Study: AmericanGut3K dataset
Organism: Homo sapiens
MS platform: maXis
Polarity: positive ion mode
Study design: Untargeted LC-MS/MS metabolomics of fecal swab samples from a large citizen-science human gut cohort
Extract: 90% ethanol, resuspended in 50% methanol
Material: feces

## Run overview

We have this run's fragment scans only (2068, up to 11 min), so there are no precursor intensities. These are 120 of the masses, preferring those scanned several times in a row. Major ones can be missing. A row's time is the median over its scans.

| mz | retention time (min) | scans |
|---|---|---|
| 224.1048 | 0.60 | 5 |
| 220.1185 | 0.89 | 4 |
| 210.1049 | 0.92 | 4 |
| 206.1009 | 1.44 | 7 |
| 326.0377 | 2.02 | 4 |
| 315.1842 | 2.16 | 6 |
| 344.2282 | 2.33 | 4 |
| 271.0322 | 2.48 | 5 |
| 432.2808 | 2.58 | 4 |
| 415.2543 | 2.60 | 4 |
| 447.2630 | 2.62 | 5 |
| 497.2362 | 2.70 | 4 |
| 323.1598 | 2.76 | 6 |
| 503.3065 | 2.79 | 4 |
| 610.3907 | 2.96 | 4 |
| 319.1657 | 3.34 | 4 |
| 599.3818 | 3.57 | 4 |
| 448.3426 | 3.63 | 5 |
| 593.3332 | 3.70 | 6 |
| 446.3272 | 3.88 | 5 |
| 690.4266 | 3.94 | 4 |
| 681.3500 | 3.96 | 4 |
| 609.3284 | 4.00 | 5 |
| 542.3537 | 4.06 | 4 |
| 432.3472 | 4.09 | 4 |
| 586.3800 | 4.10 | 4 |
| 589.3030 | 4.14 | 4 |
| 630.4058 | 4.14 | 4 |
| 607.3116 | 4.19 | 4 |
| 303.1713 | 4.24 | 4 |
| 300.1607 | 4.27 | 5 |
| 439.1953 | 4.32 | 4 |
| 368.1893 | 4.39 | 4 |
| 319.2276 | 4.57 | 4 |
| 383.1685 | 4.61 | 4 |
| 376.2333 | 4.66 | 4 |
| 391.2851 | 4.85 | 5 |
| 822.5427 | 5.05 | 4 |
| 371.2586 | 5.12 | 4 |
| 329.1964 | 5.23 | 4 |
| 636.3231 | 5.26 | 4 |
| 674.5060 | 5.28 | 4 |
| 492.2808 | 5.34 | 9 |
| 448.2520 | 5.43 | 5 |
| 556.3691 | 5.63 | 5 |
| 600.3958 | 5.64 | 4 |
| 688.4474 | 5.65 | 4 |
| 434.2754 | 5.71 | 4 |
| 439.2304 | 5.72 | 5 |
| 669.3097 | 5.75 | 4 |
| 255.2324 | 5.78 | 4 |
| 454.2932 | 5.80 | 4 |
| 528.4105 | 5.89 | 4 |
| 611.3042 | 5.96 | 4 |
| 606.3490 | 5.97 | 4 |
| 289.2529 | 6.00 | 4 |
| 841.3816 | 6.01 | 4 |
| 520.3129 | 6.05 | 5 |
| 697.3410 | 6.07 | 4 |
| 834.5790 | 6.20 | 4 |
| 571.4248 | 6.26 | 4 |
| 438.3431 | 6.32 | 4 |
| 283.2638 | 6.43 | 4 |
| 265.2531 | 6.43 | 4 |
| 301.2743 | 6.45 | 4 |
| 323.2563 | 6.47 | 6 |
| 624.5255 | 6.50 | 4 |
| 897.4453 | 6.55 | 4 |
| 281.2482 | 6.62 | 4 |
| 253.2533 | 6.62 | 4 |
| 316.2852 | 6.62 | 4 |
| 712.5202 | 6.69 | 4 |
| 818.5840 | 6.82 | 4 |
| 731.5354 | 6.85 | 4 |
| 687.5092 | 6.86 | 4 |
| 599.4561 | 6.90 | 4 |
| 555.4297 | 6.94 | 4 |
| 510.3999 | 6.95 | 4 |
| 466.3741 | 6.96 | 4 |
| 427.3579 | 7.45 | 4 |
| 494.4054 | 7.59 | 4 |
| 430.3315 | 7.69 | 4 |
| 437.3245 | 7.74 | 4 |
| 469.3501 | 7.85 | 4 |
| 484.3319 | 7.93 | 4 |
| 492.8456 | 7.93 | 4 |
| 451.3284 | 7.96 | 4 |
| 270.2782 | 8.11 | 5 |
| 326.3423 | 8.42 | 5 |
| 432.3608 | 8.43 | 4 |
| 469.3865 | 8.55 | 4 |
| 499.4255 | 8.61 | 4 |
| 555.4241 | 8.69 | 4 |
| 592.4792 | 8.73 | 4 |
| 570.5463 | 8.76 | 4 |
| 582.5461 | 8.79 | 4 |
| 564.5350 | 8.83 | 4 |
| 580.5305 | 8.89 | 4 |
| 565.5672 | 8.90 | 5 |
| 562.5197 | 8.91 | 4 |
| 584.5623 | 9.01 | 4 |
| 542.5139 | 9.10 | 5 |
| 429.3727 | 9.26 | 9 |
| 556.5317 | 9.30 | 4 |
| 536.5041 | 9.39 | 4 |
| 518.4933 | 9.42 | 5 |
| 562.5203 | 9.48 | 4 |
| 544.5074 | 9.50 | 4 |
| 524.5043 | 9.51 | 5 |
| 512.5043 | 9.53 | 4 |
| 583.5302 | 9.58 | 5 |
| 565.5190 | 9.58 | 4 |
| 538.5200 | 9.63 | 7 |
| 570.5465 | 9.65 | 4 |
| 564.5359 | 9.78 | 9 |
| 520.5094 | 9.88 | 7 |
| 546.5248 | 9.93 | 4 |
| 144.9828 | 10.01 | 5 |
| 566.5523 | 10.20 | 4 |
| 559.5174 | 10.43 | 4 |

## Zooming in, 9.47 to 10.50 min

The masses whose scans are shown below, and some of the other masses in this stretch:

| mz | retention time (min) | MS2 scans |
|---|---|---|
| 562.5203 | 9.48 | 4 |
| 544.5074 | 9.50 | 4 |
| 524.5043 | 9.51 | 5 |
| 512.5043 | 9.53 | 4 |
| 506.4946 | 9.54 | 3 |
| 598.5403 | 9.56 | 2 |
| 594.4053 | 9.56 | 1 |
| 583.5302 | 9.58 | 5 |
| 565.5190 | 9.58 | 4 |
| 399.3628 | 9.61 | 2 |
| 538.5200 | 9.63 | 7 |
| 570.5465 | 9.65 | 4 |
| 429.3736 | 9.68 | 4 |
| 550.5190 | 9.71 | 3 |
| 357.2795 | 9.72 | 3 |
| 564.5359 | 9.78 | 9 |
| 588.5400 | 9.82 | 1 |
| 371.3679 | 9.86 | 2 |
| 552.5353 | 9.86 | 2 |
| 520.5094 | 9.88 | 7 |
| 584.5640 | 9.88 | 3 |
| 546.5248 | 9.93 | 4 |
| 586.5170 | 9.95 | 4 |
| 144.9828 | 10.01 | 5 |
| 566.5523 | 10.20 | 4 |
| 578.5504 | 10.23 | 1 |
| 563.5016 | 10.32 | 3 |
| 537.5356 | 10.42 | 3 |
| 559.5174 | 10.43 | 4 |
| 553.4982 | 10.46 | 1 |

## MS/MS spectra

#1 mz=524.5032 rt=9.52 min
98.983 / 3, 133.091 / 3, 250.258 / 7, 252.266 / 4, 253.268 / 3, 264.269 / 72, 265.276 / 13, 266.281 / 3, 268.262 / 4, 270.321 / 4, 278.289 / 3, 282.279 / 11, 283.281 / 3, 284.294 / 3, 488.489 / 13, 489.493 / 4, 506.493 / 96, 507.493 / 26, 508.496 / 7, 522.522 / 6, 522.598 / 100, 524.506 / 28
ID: The fragments point to ceramide: Cer 18:1;O2/15:0, C33H65NO3, [M+H]+. Double-bond positions are not determined.
Assigned peaks:
524.506 = C33H66NO3+ (precursor)
506.493 = C33H64NO2+ (loss of H2O)
282.279 = C18H36NO+
264.269 = C18H34N+

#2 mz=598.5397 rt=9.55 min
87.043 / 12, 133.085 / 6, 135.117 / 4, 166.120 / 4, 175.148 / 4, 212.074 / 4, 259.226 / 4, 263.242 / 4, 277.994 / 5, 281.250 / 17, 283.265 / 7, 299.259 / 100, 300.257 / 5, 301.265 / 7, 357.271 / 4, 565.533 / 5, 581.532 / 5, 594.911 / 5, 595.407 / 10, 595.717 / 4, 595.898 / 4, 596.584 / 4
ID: Likely formula C36H68O5 ([M+NH4]+, ion C36H72NO5+). Class: Glycerolipids.
Assigned peaks:
299.259 = C18H35O3+
283.265 = C18H35O2+
259.226 = C15H31O3+
135.117 = C10H15+
87.043 = C4H7O2+

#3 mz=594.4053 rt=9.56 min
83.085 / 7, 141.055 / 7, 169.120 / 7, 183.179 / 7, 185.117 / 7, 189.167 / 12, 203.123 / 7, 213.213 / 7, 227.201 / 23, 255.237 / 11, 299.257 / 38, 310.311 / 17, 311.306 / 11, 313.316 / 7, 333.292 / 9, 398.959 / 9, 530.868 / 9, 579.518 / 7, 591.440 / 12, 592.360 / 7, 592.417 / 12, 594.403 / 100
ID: Small ions: 141.055 C7H9O3+, 83.085 C6H11+.

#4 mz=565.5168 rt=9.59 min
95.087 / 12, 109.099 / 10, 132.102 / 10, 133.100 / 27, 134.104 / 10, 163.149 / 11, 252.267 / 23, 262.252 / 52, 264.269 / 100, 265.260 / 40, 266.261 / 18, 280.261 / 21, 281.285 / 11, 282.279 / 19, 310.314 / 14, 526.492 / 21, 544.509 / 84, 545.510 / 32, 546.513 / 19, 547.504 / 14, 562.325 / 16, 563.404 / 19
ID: Ion formula probably C36H69O4+. A better scan would help confirm this. Much of the strong signal is not assigned to this ion.

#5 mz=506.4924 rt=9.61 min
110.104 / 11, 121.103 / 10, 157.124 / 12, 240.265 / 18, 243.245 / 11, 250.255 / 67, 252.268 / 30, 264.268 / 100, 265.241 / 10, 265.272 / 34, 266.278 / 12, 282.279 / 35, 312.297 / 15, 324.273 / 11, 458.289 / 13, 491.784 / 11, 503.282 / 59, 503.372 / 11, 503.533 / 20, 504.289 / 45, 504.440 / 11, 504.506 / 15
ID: Comes out with scan 1, and the two masses fit one molecule, C33H65NO3, as [M+H]+ there and [M+H-H2O]+ here. That would make the ion C33H64NO2+.

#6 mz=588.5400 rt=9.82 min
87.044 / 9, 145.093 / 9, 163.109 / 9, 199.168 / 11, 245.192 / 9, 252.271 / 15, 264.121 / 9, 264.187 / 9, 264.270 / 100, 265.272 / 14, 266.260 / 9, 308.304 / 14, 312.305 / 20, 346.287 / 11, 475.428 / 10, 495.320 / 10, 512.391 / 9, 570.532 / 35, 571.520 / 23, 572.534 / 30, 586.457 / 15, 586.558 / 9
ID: Losses from the precursor: H2O to 570.532. Small ions: 87.044 C4H7O2+.

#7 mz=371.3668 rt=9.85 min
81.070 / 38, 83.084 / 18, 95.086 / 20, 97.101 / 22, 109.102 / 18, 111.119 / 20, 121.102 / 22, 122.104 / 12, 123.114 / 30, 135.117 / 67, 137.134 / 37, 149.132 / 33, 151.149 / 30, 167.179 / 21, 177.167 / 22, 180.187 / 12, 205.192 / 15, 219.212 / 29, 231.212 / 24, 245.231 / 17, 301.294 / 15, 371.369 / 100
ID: Ion formula probably C27H47+.

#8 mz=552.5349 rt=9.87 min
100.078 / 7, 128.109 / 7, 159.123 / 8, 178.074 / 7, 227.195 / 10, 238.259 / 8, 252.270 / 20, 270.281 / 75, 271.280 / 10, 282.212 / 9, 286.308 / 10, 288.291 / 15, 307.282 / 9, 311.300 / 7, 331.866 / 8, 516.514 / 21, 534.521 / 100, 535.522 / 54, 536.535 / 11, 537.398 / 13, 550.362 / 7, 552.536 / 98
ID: The ion is C35H70NO3+.

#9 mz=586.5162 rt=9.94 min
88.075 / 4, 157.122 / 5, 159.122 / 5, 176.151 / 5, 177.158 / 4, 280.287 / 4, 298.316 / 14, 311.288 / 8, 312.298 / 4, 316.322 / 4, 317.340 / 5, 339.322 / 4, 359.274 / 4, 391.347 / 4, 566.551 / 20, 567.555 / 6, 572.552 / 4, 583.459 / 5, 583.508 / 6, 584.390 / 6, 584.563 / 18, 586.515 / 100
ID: The ion is C36H69NNaO3+. This ion alone may not settle the call.

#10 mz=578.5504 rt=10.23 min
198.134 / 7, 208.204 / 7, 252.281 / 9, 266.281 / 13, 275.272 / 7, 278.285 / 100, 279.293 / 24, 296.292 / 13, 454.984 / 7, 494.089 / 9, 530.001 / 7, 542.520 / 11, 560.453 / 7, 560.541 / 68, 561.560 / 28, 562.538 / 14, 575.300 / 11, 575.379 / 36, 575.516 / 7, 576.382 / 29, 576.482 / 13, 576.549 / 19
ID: Likely formula C37H71NO3 ([M+H]+, ion C37H72NO3+). Class: Sphingolipids.
Assigned peaks:
560.541 = C37H70NO2+ (loss of H2O)
278.285 = C19H36N+

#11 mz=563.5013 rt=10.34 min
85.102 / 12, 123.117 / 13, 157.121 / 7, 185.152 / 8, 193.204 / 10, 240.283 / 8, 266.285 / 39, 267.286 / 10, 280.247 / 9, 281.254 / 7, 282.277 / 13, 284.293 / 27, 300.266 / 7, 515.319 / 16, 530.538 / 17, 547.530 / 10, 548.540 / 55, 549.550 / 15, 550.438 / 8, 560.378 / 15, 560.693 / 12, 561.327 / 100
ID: Ion formula probably C36H67O4+. A better scan would help confirm this. Much of the strong signal is not assigned to this ion.

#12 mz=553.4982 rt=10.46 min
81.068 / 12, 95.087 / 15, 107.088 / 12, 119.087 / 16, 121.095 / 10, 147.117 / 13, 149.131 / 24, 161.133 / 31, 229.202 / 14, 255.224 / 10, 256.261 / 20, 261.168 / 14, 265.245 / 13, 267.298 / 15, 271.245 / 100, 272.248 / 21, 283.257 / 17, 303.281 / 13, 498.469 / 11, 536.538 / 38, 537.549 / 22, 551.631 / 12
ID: Ion formula probably C38H65O2+. Much of the strong signal is not assigned to this ion.

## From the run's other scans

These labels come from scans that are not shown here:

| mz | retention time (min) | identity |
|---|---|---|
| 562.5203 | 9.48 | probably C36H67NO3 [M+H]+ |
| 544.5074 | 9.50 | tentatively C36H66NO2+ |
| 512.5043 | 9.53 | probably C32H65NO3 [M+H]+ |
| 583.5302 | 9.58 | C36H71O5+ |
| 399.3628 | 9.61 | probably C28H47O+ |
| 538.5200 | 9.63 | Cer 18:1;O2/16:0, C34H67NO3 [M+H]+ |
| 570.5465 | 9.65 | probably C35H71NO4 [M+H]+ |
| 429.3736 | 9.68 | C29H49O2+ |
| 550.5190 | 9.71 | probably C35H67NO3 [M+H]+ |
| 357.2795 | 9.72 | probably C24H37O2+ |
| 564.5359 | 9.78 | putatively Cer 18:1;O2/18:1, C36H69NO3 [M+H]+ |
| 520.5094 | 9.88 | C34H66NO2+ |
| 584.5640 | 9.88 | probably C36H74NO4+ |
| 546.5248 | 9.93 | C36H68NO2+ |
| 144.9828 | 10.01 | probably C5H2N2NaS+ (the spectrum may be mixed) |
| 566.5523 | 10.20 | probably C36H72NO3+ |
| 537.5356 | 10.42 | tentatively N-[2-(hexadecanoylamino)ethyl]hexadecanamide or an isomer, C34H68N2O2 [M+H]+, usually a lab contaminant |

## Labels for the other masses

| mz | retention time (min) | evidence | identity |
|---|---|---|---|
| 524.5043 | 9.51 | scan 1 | Cer 18:1;O2/15:0, C33H65NO3 [M+H]+ |
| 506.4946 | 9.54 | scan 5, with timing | probably [M+H-H2O]+ of the molecule that gives 524.5043 (Cer 18:1;O2/15:0) |
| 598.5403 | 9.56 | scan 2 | probably C36H68O5 [M+NH4]+ |
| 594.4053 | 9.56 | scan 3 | unlabelled |
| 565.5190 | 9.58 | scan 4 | tentatively C36H69O4+ (the spectrum may be mixed) |
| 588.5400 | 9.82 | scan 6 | unlabelled |
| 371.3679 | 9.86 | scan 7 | tentatively C27H47+ |
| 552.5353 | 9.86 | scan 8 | probably C35H70NO3+ |
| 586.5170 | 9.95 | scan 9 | probably C36H69NNaO3+ |
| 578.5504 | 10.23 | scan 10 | probably C37H71NO3 [M+H]+ |
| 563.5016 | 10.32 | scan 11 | tentatively C36H67O4+ (the spectrum may be mixed) |
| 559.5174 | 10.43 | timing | probably [M+Na]+ of the molecule that gives 537.5356 (tentatively N-[2-(hexadecanoylamino)ethyl]hexadecanamide or an isomer), usually a lab contaminant |
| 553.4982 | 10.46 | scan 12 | tentatively C38H65O2+ (the spectrum may be mixed) |

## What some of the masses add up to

- At 9.51 min, 2 masses probably come from one molecule, Cer 18:1;O2/15:0 (C33H65NO3): 524.5043 [M+H]+ and 506.4946 [M+H-H2O]+.
- At 10.42 min, 2 masses probably come from one molecule, tentatively N-[2-(hexadecanoylamino)ethyl]hexadecanamide or an isomer (C34H68N2O2), usually a lab contaminant: 537.5356 [M+H]+ and 559.5174 [M+Na]+.